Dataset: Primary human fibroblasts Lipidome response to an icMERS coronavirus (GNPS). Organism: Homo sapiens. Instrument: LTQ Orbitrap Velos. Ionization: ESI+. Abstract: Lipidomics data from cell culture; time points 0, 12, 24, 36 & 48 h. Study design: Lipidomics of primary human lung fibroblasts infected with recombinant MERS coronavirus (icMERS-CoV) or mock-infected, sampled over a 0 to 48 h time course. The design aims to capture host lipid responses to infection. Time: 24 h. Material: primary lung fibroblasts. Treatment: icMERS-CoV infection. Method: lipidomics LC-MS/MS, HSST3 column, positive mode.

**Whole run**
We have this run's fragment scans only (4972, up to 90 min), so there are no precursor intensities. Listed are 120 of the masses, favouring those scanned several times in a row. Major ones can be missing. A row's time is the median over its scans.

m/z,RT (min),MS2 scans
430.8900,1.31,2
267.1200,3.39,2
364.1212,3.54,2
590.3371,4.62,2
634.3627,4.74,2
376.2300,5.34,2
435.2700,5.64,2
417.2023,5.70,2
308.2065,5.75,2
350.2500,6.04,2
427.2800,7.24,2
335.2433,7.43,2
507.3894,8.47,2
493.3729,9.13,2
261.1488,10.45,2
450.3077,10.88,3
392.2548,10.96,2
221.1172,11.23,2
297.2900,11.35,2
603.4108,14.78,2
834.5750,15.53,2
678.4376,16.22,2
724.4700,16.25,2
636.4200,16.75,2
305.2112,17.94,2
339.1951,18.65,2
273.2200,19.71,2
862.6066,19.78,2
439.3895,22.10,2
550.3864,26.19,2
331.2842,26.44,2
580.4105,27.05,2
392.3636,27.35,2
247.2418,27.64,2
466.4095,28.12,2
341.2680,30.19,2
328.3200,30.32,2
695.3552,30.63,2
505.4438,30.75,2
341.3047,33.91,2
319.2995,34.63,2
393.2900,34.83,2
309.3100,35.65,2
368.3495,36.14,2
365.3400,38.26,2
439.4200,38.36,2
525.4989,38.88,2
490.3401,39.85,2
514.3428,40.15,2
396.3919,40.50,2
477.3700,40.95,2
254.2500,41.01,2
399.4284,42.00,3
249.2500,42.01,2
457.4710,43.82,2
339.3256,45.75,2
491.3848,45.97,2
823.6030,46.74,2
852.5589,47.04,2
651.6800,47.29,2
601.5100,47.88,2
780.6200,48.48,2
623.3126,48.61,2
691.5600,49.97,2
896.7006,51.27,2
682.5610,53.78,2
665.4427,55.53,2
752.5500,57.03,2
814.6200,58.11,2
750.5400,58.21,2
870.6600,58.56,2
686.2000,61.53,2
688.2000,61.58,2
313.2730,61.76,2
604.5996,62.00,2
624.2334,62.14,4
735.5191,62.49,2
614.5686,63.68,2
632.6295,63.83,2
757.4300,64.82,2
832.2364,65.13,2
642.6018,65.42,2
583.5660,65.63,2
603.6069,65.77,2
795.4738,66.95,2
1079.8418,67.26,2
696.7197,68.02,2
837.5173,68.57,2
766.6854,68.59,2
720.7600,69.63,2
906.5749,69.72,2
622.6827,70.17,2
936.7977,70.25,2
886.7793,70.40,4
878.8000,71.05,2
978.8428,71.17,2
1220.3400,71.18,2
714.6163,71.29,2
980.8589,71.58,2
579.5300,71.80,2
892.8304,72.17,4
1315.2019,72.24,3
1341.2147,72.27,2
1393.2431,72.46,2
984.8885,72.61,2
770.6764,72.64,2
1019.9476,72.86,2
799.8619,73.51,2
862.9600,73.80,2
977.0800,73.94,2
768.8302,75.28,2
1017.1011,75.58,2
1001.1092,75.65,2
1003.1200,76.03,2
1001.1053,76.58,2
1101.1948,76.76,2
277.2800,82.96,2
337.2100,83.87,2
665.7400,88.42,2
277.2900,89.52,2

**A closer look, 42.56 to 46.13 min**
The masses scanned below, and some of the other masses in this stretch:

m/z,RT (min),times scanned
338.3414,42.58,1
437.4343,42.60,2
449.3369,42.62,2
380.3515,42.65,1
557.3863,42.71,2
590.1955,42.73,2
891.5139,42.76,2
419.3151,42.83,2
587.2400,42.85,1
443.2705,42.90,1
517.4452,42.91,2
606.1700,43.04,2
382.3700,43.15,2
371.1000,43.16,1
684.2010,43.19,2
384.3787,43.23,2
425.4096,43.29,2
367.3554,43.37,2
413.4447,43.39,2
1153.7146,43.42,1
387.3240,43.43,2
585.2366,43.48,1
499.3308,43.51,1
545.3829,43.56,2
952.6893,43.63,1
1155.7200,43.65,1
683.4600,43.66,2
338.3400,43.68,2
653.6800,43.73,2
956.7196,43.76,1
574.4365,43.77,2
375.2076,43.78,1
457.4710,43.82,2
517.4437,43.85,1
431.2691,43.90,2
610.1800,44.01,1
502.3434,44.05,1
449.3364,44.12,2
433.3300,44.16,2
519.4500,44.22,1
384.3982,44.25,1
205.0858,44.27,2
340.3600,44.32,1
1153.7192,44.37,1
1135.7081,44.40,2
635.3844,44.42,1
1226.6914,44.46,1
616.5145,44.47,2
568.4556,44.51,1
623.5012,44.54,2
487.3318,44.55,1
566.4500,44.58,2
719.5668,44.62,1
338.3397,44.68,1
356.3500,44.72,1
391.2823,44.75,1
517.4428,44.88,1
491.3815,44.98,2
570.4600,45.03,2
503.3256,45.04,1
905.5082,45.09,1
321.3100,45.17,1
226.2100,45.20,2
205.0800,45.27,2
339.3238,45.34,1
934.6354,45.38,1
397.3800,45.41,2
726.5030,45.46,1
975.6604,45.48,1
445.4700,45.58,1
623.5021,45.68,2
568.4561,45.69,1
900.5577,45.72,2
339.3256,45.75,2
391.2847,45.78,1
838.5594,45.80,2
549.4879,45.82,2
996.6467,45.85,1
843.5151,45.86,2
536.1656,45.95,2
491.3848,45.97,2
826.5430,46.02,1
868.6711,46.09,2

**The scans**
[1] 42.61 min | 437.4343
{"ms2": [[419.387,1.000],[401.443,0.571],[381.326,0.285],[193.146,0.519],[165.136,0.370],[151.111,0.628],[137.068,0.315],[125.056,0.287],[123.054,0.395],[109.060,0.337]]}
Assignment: Ion formula probably C29H57O2+. This scan alone may not settle the call. Much of the strong signal is not assigned to this ion.

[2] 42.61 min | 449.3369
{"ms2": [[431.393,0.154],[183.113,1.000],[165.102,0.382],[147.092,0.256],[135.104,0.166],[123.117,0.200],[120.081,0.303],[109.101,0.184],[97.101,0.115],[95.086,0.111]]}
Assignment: Fragments with one fitting formula: 97.101 C7H13+, 95.086 C7H11+. Ranked ion formulas (unconfirmed): C26H45N2O4+ 0.17.

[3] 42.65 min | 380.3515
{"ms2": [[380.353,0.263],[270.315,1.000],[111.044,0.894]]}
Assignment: Likely formula C24H45NO2 ([M+H]+, ion C24H46NO2+).
Annotated peaks:
  111.044: C6H7O2+
  270.315: C18H40N+
  380.353: C24H46NO2+ (precursor)
Chance of each structure for C24H45NO2 [M+H]+:
  CCCCCCCCCCCCCCCCCCNCc1ccc(CO)o1 (in silico) (0.23)
  other (0.77)

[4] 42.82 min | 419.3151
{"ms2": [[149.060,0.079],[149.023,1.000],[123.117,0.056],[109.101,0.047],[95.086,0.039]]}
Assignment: Likely formula C26H42O4 ([M+H]+, ion C26H43O4+). Likely class: Benzene and substituted derivatives.
Annotated peaks:
  109.101: C8H13+
  123.117: C9H15+
  149.023: C8H5O3+
  149.060: C9H9O2+

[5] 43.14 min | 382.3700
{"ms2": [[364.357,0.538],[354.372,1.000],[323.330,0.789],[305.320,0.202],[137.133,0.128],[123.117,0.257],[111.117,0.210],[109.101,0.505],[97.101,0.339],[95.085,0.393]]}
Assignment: Ranked ion formulas (unconfirmed): C24H48NO2+ 0.75. If right, neutral C24H47NO2, [M+H]+. Assuming C24H48NO2+: assigned ions: 364.357 C24H46NO+, 354.372 C23H48NO+, 323.330 C22H43O+, 305.320 C22H41+, 137.133 C10H17+, 123.117 C9H15+, 111.117 C8H15+, 109.101 C8H13+, 97.101 C7H13+, 95.085 C7H11+.

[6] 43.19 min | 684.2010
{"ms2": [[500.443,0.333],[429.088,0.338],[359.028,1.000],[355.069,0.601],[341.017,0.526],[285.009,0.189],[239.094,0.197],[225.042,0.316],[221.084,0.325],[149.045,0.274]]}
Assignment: Likely siloxane background ion.

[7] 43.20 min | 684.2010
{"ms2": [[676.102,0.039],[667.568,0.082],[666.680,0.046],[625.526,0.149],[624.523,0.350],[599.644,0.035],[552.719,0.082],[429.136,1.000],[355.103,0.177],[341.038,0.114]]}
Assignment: Likely siloxane background ion. This scan alone may not settle the call.

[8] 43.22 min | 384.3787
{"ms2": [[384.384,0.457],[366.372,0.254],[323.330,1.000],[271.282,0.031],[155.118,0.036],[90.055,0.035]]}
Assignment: Likely formula C24H49NO2 ([M+H]+, ion C24H50NO2+).
Annotated peaks:
  323.330: C22H43O+
  366.372: C24H48NO+
  384.384: C24H50NO2+ (precursor)

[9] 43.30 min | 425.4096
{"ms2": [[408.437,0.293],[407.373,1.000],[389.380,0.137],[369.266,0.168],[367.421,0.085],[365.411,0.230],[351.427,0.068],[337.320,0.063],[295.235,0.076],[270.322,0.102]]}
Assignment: The ion is C26H53N2O2+. Another ion of the same compound would help confirm this.
Annotated peaks:
  337.320: C21H41N2O+

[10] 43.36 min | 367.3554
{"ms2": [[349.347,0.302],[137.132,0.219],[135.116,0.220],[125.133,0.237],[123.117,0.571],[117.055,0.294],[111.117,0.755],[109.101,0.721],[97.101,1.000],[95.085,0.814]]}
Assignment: Likely formula C24H46O2 ([M+H]+, ion C24H47O2+).
Annotated peaks:
  95.085: C7H11+
  97.101: C7H13+
  109.101: C8H13+
  111.117: C8H15+
  123.117: C9H15+
  125.133: C9H17+
  135.116: C10H15+
  137.132: C10H17+
  349.347: C24H45O+

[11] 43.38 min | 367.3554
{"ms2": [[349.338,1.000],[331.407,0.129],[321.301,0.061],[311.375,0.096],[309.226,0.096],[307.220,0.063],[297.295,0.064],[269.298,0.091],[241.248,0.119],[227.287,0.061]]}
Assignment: The ion is C24H47O2+. This scan alone may not settle the call. Much of the strong signal is not assigned to this ion.

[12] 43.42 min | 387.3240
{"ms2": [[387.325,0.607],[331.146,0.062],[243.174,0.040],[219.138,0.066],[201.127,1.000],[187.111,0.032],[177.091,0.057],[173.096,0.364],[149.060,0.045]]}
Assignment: Ion formula probably C26H43O2+.
Annotated peaks:
  149.060: C9H9O2+
  173.096: C12H13O+
  177.091: C11H13O2+
  201.127: C14H17O+
  219.138: C14H19O2+
  387.325: C26H43O2+ (precursor)

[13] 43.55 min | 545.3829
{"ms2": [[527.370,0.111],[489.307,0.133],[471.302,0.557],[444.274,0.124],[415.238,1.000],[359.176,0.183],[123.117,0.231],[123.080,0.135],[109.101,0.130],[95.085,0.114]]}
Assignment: Precursor loses H2O to 527.370. Fragments with one fitting formula: 109.101 C8H13+. Ranked ion formulas (unconfirmed): C34H49N4O2+ 0.13.

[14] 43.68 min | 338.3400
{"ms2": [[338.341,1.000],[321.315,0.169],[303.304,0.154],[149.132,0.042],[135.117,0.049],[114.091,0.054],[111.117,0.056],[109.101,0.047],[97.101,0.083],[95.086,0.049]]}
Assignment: A weak lead: FA 22:1 amide, C22H43NO, [M+H]+.
Annotated peaks:
  95.086: C7H11+
  97.101: C7H13+
  109.101: C8H13+
  111.117: C8H15+
  114.091: C6H12NO+
  135.117: C10H15+
  149.132: C11H17+
  303.304: C22H39+
  321.315: C22H41O+
  338.341: C22H44NO+ (precursor)

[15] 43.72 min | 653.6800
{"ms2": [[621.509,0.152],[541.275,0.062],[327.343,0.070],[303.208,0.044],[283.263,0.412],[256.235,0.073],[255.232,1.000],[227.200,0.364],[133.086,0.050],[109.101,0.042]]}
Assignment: Ranked ion formulas (unconfirmed): C43H89O3+ 0.42.

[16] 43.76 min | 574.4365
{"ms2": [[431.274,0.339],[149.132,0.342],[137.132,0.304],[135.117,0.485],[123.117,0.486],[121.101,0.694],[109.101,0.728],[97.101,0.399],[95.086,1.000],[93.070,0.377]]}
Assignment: Fragments with one fitting formula: 97.101 C7H13+, 95.086 C7H11+.

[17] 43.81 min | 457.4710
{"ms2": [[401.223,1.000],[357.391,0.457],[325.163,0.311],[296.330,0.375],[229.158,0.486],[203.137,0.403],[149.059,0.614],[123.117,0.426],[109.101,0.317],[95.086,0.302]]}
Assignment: Fragments with one fitting formula: 123.117 C9H15+, 109.101 C8H13+.

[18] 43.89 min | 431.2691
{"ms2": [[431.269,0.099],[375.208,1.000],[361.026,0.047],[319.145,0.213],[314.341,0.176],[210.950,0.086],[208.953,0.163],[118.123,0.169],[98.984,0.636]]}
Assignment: Precursor loses C4H8 to 375.208. Fragments with one fitting formula: 118.123 C6H16NO+.

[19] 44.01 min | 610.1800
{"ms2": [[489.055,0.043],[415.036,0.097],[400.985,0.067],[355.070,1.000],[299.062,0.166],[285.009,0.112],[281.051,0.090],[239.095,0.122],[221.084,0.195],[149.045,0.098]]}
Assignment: Likely siloxane background ion.

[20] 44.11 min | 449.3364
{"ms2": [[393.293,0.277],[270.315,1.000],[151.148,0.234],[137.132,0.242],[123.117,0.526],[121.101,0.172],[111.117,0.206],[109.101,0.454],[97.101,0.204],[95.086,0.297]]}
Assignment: Fragments with one fitting formula: 121.101 C9H13+, 111.117 C8H15+, 97.101 C7H13+, 95.086 C7H11+. Ranked ion formulas (unconfirmed): C26H45N2O4+ 0.33.

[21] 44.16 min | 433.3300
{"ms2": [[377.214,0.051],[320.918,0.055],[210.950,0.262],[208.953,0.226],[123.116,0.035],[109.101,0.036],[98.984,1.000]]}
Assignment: Ion formula probably C27H45O4+. This scan alone may not settle the call. Much of the strong signal is not assigned to this ion.

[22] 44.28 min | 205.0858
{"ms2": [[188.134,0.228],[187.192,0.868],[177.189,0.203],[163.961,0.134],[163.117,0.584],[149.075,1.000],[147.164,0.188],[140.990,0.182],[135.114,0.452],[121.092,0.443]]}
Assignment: The ion is C12H13O3+. This scan alone may not settle the call. Much of the strong signal is not assigned to this ion.

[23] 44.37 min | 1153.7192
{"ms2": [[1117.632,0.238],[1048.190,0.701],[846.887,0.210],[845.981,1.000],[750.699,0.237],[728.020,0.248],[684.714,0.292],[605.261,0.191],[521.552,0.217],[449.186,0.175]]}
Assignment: Ion formula probably C57H105N2O21+. Another ion of the same compound would help confirm this. Much of the strong signal is not assigned to this ion.

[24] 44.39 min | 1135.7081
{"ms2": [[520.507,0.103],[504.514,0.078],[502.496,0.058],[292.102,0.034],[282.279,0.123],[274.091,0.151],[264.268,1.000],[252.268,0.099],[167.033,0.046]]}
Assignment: [M+H-H2O]+ of C57H104N2O21; a weak lead is GM3 d18:1/16:0, CCCCCCCCCCCCCC=CC(O)C(COC1OC(CO)C(OC2OC(CO)C(O)C(OC3(C(=O)O)CC(O)C(NC(C)=O)C(C(O)C(O)CO)O3)C2O)C(O)C1O)NC(=O)CCCCCCCCCCCCCCC or something close to it.
Annotated peaks:
  167.033: C8H7O4+
  252.268: C17H34N+
  264.268: C18H34N+
  274.091: C11H16NO7+
  282.279: C18H36NO+
  502.496: C34H64NO+
  504.514: C34H66NO+
Chance of each structure for C57H104N2O21 [M+H-H2O]+:
  GM3 d18:1/16:0, CCCCCCCCCCCCCC=CC(O)C(COC1OC(CO)C(OC2OC(CO)C(O)C(OC3(C(=O)O)CC(O)C(NC(C)=O)C(C(O)C(O)CO)O3)C2O)C(O)C1O)NC(=O)CCCCCCCCCCCCCCC (0.20)
  other (0.80)

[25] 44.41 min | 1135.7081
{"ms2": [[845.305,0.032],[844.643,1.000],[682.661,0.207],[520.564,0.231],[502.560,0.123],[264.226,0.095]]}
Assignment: Likely formula C57H104N2O21 ([M+H-H2O]+, ion C57H103N2O20+). This scan alone may not settle the call.
Chance of each structure for C57H104N2O21 [M+H-H2O]+:
  GM3 d18:1/16:0, CCCCCCCCCCCCCC=CC(O)C(COC1OC(CO)C(OC2OC(CO)C(O)C(OC3(C(=O)O)CC(O)C(NC(C)=O)C(C(O)C(O)CO)O3)C2O)C(O)C1O)NC(=O)CCCCCCCCCCCCCCC (0.21)
  other (0.79)

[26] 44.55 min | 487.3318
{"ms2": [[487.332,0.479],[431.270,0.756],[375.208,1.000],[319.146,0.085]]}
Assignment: Likely formula C30H47O3P ([M+H]+, ion C30H48O3P+). Likely class: Benzene and substituted derivatives. This scan alone may not settle the call.
Annotated peaks:
  319.146: C18H24O3P+
  375.208: C22H32O3P+
  431.270: C26H40O3P+
  487.332: C30H48O3P+ (precursor)

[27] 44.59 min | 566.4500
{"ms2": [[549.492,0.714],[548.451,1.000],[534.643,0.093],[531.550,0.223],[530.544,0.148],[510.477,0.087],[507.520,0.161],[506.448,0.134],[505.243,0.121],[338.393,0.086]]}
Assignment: Ion formula probably C30H65NO6P+. This scan alone may not settle the call.

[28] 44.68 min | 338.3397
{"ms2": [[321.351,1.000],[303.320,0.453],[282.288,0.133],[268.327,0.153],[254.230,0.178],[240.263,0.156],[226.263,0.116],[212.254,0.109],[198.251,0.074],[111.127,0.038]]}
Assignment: Ion formula probably C22H44NO+. Another ion of the same compound would help confirm this.

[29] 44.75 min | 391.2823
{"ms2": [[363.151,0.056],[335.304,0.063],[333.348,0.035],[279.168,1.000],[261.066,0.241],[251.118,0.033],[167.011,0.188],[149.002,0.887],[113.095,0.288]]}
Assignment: Ion formula probably C24H39O4+. This scan alone may not settle the call. Much of the strong signal is not assigned to this ion.

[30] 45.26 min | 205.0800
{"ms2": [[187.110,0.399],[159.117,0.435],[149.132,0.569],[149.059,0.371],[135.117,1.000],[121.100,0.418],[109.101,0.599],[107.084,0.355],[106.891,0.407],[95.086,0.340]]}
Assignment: Not annotated.

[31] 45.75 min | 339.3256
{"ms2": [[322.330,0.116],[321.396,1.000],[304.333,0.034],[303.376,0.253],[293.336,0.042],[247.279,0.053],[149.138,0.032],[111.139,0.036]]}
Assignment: The ion is C22H43O2+. This scan alone may not settle the call. Much of the strong signal is not assigned to this ion.

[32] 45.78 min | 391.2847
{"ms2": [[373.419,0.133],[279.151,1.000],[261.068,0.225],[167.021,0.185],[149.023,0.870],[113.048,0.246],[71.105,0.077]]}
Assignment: The ion is C24H39O4+. This scan alone may not settle the call. Much of the strong signal is not assigned to this ion.

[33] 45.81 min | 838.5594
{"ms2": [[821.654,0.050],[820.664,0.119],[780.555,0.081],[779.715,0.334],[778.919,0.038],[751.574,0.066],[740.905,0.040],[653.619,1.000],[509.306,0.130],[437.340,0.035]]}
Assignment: The ion is C46H81NO10P+. Likely class: Glycerophospholipids. This scan alone may not settle the call.
Annotated peaks:
  653.619: C45H81O2+

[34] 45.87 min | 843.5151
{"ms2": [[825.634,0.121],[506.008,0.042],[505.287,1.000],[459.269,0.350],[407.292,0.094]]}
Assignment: Ion formula probably C46H77NaO10P+.

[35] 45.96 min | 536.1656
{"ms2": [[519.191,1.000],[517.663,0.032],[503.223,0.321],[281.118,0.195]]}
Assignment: Likely siloxane background ion. This scan alone may not settle the call.

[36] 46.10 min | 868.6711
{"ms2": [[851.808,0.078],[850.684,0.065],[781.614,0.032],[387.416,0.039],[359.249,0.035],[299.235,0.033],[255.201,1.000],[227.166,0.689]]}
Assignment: The ion is C46H94NO13+. This scan alone may not settle the call. Much of the strong signal is not assigned to this ion.

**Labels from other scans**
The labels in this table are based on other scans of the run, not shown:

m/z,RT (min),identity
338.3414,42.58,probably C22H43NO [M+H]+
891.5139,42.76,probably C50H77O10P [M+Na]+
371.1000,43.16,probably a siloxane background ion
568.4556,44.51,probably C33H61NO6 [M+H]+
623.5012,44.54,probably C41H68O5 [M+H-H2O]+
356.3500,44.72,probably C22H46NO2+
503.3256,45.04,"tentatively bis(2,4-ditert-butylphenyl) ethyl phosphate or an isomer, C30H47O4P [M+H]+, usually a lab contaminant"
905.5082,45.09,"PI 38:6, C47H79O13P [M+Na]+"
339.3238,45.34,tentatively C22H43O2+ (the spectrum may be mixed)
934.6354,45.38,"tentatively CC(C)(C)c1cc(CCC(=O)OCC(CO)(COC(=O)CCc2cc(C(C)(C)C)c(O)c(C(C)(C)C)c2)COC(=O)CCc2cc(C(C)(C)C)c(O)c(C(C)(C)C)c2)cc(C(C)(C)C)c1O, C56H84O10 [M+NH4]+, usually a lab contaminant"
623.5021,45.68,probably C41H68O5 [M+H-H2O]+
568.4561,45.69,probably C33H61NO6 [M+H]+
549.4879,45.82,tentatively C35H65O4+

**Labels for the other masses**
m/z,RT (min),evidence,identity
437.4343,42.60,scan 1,tentatively C29H57O2+ (the spectrum may be mixed)
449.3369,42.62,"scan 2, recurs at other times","unknown (perhaps background, or a peak's tail)"
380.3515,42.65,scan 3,probably C24H45NO2 [M+H]+
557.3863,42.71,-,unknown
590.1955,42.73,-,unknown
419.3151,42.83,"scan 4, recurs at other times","probably C26H42O4 [M+H]+ (perhaps background, or a peak's tail)"
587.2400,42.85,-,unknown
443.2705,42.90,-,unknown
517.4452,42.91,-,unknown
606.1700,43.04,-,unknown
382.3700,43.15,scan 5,unknown
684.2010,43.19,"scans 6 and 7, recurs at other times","probably a siloxane background ion (perhaps background, or a peak's tail)"
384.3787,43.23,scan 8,probably C24H49NO2 [M+H]+
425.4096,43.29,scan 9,probably C26H53N2O2+
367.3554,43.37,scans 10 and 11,probably C24H46O2 [M+H]+
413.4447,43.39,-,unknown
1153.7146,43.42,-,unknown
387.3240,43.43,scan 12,tentatively C26H43O2+
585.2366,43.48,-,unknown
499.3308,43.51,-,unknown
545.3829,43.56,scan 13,unknown
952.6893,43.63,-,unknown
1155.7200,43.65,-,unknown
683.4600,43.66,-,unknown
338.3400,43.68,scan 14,"tentatively FA 22:1 amide, C22H43NO [M+H]+, usually a lab contaminant"
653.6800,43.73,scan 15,unknown
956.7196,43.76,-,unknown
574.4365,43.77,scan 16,unknown
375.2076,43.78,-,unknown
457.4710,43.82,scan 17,unknown
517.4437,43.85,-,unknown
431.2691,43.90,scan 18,unknown
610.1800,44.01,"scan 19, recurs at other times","probably a siloxane background ion (perhaps background, or a peak's tail)"
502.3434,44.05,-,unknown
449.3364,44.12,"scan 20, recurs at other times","unknown (perhaps background, or a peak's tail)"
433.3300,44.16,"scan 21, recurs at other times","tentatively C27H45O4+ (the spectrum may be mixed) (perhaps background, or a peak's tail)"
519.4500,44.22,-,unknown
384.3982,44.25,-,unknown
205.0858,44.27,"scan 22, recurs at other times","probably C12H13O3+ (the spectrum may be mixed) (perhaps background, or a peak's tail)"
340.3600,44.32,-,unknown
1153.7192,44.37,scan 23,tentatively C57H105N2O21+ (the spectrum may be mixed)
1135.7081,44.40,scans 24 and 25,"tentatively GM3 d18:1/16:0 or an isomer, C57H104N2O21 [M+H-H2O]+"
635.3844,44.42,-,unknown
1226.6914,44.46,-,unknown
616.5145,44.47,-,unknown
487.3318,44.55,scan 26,probably C30H47O3P [M+H]+
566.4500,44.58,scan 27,tentatively C30H65NO6P+
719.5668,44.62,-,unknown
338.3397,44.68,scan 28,tentatively C22H44NO+
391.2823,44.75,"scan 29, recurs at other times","tentatively C24H39O4+ (the spectrum may be mixed) (perhaps background, or a peak's tail)"
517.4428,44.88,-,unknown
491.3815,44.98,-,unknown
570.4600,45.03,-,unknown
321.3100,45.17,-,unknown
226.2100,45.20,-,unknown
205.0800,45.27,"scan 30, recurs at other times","unknown (perhaps background, or a peak's tail)"
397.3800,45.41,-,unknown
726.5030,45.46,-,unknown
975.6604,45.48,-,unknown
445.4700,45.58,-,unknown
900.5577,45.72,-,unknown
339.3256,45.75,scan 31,probably C22H43O2+ (the spectrum may be mixed)
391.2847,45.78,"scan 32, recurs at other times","probably C24H39O4+ (the spectrum may be mixed) (perhaps background, or a peak's tail)"
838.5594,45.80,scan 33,probably C46H81NO10P+
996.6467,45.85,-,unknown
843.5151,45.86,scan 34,tentatively C46H77NaO10P+
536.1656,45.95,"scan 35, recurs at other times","probably a siloxane background ion (perhaps background, or a peak's tail)"
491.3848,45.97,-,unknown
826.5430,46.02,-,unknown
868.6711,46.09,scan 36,probably C46H94NO13+ (the spectrum may be mixed)